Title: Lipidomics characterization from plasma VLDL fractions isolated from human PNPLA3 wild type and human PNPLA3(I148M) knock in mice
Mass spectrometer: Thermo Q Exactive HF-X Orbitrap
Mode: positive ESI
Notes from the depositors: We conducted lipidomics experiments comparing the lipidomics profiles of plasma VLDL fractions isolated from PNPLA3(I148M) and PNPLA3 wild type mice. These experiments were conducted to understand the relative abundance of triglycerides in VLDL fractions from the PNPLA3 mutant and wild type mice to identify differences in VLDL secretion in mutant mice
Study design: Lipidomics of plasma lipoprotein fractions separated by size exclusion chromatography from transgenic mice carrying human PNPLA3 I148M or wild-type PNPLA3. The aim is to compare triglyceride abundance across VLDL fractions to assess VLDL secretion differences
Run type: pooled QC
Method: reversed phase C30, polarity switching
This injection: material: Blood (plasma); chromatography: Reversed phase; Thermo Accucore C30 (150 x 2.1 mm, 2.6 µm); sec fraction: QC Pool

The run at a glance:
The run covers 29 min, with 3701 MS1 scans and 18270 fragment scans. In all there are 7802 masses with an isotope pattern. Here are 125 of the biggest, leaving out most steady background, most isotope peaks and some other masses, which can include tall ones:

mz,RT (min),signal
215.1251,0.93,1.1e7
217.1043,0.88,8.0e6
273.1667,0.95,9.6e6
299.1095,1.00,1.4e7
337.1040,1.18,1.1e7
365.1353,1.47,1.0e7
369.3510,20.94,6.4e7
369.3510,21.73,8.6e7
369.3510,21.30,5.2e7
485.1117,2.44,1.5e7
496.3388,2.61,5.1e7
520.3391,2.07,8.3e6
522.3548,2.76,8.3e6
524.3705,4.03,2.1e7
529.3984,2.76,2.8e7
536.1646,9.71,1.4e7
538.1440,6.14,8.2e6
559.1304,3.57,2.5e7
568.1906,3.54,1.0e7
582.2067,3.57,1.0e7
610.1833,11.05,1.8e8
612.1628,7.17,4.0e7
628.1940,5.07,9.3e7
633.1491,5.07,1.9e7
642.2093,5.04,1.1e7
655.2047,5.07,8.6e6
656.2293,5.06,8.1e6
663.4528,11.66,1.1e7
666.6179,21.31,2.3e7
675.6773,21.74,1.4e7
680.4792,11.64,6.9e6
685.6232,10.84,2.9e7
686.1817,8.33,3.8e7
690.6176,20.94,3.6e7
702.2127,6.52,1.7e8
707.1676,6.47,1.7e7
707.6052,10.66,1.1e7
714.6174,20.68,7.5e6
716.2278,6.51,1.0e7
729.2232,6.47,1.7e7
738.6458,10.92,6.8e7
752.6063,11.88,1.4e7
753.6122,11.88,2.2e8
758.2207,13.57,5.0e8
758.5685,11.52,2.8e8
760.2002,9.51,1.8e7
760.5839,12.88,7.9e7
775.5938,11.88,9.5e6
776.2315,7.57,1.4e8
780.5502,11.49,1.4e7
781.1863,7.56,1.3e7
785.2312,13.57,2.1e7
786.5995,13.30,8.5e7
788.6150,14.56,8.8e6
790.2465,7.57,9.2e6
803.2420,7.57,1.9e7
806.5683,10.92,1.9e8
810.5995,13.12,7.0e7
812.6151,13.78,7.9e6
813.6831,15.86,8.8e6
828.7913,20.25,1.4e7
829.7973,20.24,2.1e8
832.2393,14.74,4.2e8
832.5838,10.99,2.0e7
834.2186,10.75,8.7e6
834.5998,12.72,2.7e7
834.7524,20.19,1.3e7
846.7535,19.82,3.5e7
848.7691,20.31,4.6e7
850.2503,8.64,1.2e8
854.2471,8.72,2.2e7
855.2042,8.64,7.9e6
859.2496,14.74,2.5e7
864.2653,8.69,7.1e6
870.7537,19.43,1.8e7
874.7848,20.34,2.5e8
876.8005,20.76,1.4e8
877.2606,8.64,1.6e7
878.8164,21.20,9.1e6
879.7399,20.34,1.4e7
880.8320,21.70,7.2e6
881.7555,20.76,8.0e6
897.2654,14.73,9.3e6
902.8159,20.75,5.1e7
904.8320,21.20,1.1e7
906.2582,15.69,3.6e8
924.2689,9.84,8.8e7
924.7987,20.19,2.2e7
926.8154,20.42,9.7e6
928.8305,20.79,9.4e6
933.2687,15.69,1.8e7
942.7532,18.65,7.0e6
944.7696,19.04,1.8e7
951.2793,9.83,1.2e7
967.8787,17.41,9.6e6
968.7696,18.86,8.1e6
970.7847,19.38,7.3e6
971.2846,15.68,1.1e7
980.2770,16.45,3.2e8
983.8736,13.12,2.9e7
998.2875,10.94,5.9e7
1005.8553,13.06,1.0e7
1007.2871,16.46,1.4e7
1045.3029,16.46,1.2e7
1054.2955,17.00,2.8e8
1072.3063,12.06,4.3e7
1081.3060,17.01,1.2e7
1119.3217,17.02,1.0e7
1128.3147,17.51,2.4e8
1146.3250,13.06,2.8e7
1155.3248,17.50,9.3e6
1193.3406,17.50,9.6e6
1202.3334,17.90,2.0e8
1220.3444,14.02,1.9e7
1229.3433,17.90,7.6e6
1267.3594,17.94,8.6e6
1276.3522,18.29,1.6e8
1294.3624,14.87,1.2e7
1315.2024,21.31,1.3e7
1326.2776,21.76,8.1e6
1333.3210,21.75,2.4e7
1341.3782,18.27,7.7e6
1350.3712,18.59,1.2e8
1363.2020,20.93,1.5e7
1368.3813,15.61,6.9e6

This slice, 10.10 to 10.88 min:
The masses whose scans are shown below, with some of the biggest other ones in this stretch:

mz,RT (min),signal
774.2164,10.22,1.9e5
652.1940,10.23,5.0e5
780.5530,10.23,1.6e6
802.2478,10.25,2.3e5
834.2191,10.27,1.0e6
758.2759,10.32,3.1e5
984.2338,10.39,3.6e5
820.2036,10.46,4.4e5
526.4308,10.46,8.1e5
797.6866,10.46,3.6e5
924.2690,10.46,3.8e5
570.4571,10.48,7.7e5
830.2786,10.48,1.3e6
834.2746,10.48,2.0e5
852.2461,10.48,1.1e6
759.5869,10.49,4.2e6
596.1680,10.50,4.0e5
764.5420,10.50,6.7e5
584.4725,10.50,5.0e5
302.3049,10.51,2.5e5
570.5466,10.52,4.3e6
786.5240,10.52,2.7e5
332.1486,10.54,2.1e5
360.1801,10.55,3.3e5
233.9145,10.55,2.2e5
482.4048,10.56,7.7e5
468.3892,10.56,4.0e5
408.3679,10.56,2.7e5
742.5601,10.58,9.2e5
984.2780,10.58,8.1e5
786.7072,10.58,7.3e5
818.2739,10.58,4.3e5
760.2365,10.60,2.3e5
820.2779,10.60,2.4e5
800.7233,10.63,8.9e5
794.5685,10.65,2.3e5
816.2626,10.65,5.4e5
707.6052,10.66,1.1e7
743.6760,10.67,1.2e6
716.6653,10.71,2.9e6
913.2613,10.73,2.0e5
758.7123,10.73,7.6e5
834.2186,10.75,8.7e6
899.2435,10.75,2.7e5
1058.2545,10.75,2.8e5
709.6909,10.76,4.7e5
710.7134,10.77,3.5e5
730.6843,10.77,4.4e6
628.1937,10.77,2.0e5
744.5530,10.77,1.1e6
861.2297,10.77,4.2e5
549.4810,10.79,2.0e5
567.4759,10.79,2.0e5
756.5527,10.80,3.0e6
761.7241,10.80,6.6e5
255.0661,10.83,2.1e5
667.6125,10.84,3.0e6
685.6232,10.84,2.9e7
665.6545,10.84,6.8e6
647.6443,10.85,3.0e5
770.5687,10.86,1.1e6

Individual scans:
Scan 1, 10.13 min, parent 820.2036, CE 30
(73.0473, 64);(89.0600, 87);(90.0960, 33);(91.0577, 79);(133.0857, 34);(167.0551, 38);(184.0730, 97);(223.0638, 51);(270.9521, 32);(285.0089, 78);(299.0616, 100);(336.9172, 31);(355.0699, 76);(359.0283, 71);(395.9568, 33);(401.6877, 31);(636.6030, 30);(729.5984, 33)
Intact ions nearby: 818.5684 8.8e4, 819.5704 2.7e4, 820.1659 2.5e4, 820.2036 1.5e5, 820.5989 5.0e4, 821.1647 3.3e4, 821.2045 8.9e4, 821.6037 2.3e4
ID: By mass alone: 133.0857 C6H13O3+, 89.0600 C4H9O2+. Possible markers: 133.0857 (polyethylene glycol unit), 89.0600 (polyethylene glycol unit).

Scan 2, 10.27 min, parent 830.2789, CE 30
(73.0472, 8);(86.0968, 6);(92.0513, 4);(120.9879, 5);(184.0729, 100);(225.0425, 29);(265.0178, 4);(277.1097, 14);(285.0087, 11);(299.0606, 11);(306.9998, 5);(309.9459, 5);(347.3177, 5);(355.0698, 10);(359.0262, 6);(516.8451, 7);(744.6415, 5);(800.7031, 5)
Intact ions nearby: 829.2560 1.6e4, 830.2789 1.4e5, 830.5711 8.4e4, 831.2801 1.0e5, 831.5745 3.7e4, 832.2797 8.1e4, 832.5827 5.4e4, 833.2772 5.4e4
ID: Likely siloxane background ion. A better scan would help confirm this.

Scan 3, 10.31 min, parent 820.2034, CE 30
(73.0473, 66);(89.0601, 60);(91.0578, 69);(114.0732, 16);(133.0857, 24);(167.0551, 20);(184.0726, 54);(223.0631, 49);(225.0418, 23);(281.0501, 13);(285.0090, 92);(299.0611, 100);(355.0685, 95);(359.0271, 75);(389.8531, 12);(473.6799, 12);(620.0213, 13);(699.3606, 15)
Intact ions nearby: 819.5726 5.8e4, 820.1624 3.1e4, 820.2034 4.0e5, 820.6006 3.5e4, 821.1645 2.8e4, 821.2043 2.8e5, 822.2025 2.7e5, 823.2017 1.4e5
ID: By mass alone: 133.0857 C6H13O3+, 89.0601 C4H9O2+. Possible markers: 133.0857 (polyethylene glycol unit), 89.0601 (polyethylene glycol unit).

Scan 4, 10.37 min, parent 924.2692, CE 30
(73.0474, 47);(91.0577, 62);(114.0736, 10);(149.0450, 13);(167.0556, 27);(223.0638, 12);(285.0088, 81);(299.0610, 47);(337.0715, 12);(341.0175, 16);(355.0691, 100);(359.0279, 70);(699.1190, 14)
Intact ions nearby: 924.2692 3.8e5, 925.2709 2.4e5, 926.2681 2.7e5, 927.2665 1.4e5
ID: Likely siloxane background ion.

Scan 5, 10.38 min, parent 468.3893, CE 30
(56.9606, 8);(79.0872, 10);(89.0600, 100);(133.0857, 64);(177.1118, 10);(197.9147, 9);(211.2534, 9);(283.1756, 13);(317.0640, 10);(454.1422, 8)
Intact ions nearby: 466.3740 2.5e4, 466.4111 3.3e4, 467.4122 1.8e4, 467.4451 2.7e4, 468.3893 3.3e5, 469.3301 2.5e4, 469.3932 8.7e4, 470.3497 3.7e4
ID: Likely formula C24H50O7 ([M+NH4]+, ion C24H54NO7+). Class: Organooxygen compounds.
Possible structures for C24H50O7 [M+NH4]+ (probability): Hexaethylene glycol monododecyl ether, CCCCCCCCCCCCOCCOCCOCCOCCOCCOCCO, p=9% | CCCCCCCCCCC(C)OCCOCCOCCOCCOCCOCCO (in silico), p=5% | CCCCCCCC(CCCC)OCCOCCOCCOCCOCCOCCO, p=4% | none of these, p=82%
Peak assignments: m/z 283.1756 C12H27O7+

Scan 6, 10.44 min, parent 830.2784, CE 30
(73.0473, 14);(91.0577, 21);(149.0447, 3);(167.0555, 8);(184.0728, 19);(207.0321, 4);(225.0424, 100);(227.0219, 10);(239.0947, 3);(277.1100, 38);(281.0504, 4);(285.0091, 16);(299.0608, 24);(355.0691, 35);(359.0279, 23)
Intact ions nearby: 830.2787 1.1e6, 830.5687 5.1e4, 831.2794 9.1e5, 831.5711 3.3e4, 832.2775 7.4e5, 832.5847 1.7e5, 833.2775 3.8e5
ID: Likely siloxane background ion.

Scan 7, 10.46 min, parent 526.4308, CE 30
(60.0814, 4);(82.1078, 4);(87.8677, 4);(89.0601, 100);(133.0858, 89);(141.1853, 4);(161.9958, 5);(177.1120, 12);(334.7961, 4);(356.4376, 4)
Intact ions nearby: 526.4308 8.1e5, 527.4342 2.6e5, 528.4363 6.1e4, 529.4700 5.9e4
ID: Likely formula C27H56O8 ([M+NH4]+, ion C27H60NO8+). Class: Organooxygen compounds.
Possible structures for C27H56O8 [M+NH4]+ (probability): CCCCCCCCCCCCCOCCOCCOCCOCCOCCOCCOCCO, p=19% | CCCCCCCCCCCC(C)OCCOCCOCCOCCOCCOCCOCCO (in silico), p=10% | none of these, p=71%

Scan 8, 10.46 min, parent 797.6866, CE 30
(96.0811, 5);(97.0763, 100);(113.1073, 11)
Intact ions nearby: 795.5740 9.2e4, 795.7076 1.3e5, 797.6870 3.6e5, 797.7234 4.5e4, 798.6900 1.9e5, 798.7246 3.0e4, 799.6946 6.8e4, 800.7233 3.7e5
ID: By mass alone: 113.1073 C6H13N2+, 97.0763 C5H9N2+, 96.0811 C6H10N+.

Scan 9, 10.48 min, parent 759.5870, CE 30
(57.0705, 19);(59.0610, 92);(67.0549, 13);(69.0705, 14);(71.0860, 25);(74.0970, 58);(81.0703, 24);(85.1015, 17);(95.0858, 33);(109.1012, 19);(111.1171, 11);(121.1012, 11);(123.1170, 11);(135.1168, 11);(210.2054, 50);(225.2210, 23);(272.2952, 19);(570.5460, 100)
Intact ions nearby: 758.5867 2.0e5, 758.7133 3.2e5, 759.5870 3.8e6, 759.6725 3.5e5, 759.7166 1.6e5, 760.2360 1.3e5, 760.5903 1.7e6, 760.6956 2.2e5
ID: By mass alone: 135.1168 C10H15+, 123.1170 C9H15+, 121.1012 C9H13+, 111.1171 C8H15+, 109.1012 C8H13+, 95.0858 C7H11+, 85.1015 C6H13+, 81.0703 C6H9+, 74.0970 C4H12N+, 71.0860 C5H11+, 69.0705 C5H9+.

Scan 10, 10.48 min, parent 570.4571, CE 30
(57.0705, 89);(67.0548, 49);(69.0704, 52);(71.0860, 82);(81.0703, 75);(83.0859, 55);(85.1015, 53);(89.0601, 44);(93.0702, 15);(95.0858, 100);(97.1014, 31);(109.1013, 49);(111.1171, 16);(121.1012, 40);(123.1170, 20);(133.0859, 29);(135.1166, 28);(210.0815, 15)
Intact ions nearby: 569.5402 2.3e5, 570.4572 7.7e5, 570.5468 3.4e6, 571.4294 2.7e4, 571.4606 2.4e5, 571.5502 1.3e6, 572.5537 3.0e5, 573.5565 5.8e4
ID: Best ion formula, uncertain: C29H64NO9+. This spectrum alone may not be enough to confirm it. The spectrum may be mixed.
Possible structures for C29H60O9 [M+NH4]+ (probability): CCCCCCCCCCCCCOCCOCCOCCOCCOCCOCCOCCOCCO, p=31% | CC(C)CCCCCCCCCCOCCOCCOCCOCCOCCOCCOCCOCCO, p=3% | none of these, p=66%
Peak assignments: m/z 57.0705 C4H9+ | m/z 67.0548 C5H7+ | m/z 69.0704 C5H9+ | m/z 71.0860 C5H11+ | m/z 81.0703 C6H9+ | m/z 83.0859 C6H11+ | m/z 85.1015 C6H13+ | m/z 89.0601 C4H9O2+ | m/z 93.0702 C7H9+ | m/z 95.0858 C7H11+ | m/z 97.1014 C7H13+ | m/z 109.1013 C8H13+ | m/z 111.1171 C8H15+ | m/z 121.1012 C9H13+ | m/z 123.1170 C9H15+ | m/z 133.0859 C6H13O3+ | m/z 135.1166 C10H15+

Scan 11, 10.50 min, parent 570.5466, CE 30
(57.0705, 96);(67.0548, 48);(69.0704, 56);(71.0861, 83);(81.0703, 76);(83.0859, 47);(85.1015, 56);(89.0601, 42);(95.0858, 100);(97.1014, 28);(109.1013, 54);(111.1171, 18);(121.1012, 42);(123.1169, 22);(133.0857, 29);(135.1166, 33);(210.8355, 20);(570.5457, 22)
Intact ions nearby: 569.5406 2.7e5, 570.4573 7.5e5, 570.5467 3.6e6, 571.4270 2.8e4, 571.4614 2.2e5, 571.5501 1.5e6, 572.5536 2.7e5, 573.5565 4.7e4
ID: By mass alone: 135.1166 C10H15+, 133.0857 C6H13O3+, 123.1169 C9H15+, 121.1012 C9H13+, 111.1171 C8H15+, 109.1013 C8H13+, 97.1014 C7H13+, 95.0858 C7H11+, 89.0601 C4H9O2+, 85.1015 C6H13+, 83.0859 C6H11+, 81.0703 C6H9+, 71.0861 C5H11+, 69.0704 C5H9+, 67.0548 C5H7+. Possible markers: 133.0857 (polyethylene glycol unit), 89.0601 (polyethylene glycol unit).

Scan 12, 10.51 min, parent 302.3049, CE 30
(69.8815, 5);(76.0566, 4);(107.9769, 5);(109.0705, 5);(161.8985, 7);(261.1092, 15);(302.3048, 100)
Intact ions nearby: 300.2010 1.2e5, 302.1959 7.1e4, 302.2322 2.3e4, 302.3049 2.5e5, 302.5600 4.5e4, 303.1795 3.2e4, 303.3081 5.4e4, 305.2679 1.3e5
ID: Best ion formula, uncertain: C18H40NO2+.

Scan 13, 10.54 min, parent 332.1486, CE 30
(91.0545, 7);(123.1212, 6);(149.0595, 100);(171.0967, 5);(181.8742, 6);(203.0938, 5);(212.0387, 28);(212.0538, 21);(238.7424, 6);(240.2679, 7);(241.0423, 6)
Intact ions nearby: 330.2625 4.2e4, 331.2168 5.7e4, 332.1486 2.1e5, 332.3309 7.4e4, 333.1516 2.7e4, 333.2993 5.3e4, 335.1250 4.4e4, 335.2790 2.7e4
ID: Best ion formula, uncertain: C18H22NO5+.
Peak assignments: m/z 91.0545 C7H7+ | m/z 149.0595 C9H9O2+

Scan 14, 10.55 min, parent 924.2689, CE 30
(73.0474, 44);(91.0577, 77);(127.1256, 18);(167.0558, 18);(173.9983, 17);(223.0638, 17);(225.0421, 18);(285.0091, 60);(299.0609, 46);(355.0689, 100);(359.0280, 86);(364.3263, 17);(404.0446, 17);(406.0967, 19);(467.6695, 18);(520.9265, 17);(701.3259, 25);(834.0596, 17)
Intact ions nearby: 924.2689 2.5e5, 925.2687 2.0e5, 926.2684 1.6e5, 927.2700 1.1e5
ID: Likely siloxane background ion.

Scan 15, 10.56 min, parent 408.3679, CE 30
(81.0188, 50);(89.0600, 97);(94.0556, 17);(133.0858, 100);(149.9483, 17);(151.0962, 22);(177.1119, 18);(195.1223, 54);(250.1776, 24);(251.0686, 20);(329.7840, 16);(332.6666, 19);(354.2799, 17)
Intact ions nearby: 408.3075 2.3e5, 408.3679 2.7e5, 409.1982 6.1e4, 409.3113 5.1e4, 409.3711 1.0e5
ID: Best ion formula, uncertain: C22H50NO5+. This spectrum alone may not be enough to confirm it.
Possible structures for C22H46O5 [M+NH4]+ (probability): 2-[2-[2-(2-tetradecoxyethoxy)ethoxy]ethoxy]ethanol, CCCCCCCCCCCCCCOCCOCCOCCOCCO, p=19% | none of these, p=81%
Peak assignments: m/z 151.0962 C6H15O4+ | m/z 195.1223 C8H19O5+

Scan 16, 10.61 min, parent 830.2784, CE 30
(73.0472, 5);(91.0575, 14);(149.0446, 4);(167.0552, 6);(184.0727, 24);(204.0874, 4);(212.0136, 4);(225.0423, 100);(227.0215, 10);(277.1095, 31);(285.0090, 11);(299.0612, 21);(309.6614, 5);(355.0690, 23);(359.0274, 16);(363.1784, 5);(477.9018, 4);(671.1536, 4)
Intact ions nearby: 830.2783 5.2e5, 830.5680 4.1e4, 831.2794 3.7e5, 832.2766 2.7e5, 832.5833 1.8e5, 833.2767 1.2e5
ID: Likely siloxane background ion.

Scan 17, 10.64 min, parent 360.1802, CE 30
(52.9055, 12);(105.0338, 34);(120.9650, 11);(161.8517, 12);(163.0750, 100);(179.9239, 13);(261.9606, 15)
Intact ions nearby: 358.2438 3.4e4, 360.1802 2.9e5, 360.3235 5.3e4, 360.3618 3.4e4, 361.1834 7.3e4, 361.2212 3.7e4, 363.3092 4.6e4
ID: [M+NH4]+ of C20H22O5; best candidate, uncertain: Di(propylene glycol) dibenzoate, CC(COCC(C)OC(=O)c1ccccc1)OC(=O)c1ccccc1.
Possible structures for C20H22O5 [M+NH4]+ (probability): Di(propylene glycol) dibenzoate, CC(COCC(C)OC(=O)c1ccccc1)OC(=O)c1ccccc1, p=51% | 2-(2-benzoyloxypropoxy)propyl benzoate, CC(COC(=O)c1ccccc1)OCC(C)OC(=O)c1ccccc1, p=7% | 3-(2-benzoyloxypropoxy)propyl benzoate, CC(COCCCOC(=O)c1ccccc1)OC(=O)c1ccccc1, p=5% | none of these, p=37%
Peak assignments: m/z 105.0338 C7H5O+ | m/z 163.0750 C10H11O2+

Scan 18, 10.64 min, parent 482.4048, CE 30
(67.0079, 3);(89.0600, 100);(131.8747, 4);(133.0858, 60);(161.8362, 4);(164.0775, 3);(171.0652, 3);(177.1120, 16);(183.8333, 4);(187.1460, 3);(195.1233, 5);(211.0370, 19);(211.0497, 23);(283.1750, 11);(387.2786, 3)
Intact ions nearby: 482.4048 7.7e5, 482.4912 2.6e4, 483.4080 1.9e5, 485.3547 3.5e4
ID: Likely formula C25H52O7 ([M+NH4]+, ion C25H56NO7+).
Possible structures for C25H52O7 [M+NH4]+ (probability): CCCCCCCCCCCCCOCCOCCOCCOCCOCCOCCO, p=9% | CCCCCCCCCCCC(C)OCCOCCOCCOCCOCCOCCO (in silico), p=9% | CCCCCCC(CCCCCC)OCCOCCOCCOCCOCCOCCO (in silico), p=3% | none of these, p=79%
Peak assignments: m/z 195.1233 C8H19O5+ | m/z 283.1750 C12H27O7+

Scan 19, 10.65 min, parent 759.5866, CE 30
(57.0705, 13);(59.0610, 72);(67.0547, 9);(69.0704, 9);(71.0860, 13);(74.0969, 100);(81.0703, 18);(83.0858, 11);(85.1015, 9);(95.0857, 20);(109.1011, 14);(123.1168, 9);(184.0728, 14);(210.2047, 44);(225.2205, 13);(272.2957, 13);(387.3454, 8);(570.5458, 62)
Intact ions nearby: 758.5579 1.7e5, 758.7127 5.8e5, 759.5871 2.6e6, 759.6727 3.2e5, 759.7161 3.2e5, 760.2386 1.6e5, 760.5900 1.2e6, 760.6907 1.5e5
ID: By mass alone: 123.1168 C9H15+, 109.1011 C8H13+, 95.0857 C7H11+, 85.1015 C6H13+, 83.0858 C6H11+, 81.0703 C6H9+, 74.0969 C4H12N+, 71.0860 C5H11+, 69.0704 C5H9+, 67.0547 C5H7+.

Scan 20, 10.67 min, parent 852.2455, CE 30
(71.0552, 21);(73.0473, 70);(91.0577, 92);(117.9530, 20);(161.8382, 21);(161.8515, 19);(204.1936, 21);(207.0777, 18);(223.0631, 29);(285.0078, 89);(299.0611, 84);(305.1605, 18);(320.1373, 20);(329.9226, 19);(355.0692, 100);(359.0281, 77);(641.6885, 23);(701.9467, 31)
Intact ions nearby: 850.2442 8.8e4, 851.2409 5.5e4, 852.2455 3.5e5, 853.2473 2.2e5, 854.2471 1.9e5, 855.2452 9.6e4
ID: Likely siloxane background ion. A better scan would help confirm this.

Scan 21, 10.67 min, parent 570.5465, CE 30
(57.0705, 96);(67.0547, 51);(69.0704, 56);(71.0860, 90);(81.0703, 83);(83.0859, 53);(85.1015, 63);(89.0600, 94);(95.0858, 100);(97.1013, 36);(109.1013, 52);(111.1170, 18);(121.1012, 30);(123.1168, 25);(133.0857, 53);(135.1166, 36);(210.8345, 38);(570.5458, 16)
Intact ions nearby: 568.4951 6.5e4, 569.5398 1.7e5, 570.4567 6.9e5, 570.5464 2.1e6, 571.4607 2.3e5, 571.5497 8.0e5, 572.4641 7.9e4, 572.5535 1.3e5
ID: By mass alone: 135.1166 C10H15+, 133.0857 C6H13O3+, 123.1168 C9H15+, 121.1012 C9H13+, 111.1170 C8H15+, 109.1013 C8H13+, 97.1013 C7H13+, 95.0858 C7H11+, 89.0600 C4H9O2+, 85.1015 C6H13+, 83.0859 C6H11+, 81.0703 C6H9+, 71.0860 C5H11+, 69.0704 C5H9+, 67.0547 C5H7+. Possible markers: 133.0857 (polyethylene glycol unit), 89.0600 (polyethylene glycol unit).

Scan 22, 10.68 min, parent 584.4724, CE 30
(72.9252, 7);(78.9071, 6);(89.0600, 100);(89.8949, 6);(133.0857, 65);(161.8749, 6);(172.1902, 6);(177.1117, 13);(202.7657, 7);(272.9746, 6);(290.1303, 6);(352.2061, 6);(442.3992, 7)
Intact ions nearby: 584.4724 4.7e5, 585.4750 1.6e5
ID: [M+NH4]+ of C30H62O9; a weak lead is CCCCCCCCCCCCCCOCCOCCOCCOCCOCCOCCOCCOCCO or something close to it. Class: Organooxygen compounds.
Possible structures for C30H62O9 [M+NH4]+ (probability): CCCCCCCCCCCCCCOCCOCCOCCOCCOCCOCCOCCOCCO, p=44% | none of these, p=56%
Peak assignments: m/z 89.0600 C4H9O2+ | m/z 133.0857 C6H13O3+ | m/z 177.1117 C8H17O4+

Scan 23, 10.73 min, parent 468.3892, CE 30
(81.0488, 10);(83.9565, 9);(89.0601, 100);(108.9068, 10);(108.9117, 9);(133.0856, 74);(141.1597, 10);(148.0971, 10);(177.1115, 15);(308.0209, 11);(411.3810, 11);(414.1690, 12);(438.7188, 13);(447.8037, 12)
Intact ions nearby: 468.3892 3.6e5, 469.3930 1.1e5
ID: Best ion formula, uncertain: C24H54NO7+. This spectrum alone may not be enough to confirm it.
Possible structures for C24H50O7 [M+NH4]+ (probability): CCCCCCCCCCOCC(C)OCC(C)OCCOCCOCCOCCO (in silico), p=11% | none of these, p=89%

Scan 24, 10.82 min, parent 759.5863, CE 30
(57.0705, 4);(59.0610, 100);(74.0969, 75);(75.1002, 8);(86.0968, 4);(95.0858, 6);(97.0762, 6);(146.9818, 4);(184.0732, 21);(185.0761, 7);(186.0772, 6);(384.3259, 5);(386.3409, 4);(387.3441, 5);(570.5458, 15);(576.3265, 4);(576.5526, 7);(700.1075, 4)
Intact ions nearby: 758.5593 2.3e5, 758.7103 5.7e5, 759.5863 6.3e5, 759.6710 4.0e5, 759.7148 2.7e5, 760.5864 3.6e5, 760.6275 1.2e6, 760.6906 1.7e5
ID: By mass alone: 97.0762 C5H9N2+, 95.0858 C7H11+, 74.0969 C4H12N+. The spectrum may be mixed.

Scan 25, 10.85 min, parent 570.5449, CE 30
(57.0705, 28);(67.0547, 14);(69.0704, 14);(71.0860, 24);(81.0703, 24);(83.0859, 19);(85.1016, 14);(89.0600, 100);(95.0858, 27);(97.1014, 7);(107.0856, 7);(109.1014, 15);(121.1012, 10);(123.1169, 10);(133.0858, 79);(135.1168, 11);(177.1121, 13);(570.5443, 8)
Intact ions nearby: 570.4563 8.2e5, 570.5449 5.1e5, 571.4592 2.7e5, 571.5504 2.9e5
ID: Best ion formula, uncertain: C35H72NO4+. This spectrum alone may not be enough to confirm it. The spectrum may be mixed.
Peak assignments: m/z 57.0705 C4H9+ | m/z 67.0547 C5H7+ | m/z 69.0704 C5H9+ | m/z 71.0860 C5H11+ | m/z 81.0703 C6H9+ | m/z 83.0859 C6H11+ | m/z 85.1016 C6H13+ | m/z 95.0858 C7H11+ | m/z 97.1014 C7H13+ | m/z 107.0856 C8H11+ | m/z 109.1014 C8H13+ | m/z 121.1012 C9H13+ | m/z 123.1169 C9H15+ | m/z 135.1168 C10H15+ | m/z 570.5443 precursor

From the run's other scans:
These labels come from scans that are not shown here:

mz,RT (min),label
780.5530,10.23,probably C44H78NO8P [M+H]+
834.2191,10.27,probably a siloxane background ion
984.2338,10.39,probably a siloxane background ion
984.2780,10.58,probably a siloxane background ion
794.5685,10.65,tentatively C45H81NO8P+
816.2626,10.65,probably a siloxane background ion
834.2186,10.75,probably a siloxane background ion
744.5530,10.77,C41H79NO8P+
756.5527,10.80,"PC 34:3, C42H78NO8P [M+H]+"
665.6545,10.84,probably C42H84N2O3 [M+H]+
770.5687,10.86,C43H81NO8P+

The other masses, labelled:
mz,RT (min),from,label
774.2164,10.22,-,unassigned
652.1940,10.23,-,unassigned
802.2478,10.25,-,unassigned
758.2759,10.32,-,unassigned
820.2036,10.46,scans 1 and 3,unassigned
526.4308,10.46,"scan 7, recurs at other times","probably C27H56O8 [M+NH4]+ (perhaps background, or a peak's tail)"
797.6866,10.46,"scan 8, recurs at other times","unassigned (perhaps background, or a peak's tail)"
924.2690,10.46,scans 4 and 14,probably a siloxane background ion
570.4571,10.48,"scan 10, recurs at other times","tentatively C29H64NO9+ (the spectrum may be mixed) (perhaps background, or a peak's tail)"
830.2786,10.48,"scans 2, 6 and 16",probably a siloxane background ion
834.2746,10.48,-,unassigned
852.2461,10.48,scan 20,probably a siloxane background ion
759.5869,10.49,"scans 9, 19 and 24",unassigned
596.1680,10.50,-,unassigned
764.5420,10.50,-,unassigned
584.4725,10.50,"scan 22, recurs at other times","tentatively CCCCCCCCCCCCCCOCCOCCOCCOCCOCCOCCOCCOCCO or an isomer, C30H62O9 [M+NH4]+, usually a lab contaminant (perhaps background, or a peak's tail)"
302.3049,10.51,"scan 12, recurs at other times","tentatively C18H40NO2+ (perhaps background, or a peak's tail)"
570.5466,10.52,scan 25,tentatively C35H72NO4+ (the spectrum may be mixed)
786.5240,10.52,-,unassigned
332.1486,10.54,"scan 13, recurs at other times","tentatively C18H22NO5+ (perhaps background, or a peak's tail)"
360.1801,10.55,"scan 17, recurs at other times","tentatively Di(propylene glycol) dibenzoate, C20H22O5 [M+NH4]+, usually a lab contaminant (perhaps background, or a peak's tail)"
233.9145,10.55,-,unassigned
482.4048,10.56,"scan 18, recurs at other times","probably C25H52O7 [M+NH4]+ (perhaps background, or a peak's tail)"
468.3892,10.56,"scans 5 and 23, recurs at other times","probably C24H50O7 [M+NH4]+ (perhaps background, or a peak's tail)"
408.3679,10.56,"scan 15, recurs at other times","tentatively C22H50NO5+ (perhaps background, or a peak's tail)"
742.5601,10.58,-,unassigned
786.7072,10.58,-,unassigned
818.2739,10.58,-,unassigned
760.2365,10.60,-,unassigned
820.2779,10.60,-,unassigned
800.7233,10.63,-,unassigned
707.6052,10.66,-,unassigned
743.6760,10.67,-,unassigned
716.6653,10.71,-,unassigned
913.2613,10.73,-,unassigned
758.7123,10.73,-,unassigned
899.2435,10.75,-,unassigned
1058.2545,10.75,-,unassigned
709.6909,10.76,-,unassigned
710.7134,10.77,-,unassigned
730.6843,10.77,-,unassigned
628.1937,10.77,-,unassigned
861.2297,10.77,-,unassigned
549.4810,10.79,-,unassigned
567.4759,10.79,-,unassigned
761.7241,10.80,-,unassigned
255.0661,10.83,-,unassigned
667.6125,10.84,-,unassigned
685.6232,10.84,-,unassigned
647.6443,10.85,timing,probably [M+H-H2O]+ of the molecule that gives 665.6545 (C42H84N2O3)

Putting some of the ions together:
- At 10.84 min, 2 masses probably come from one molecule, C42H84N2O3: 665.6545 [M+H]+ and 647.6443 [M+H-H2O]+.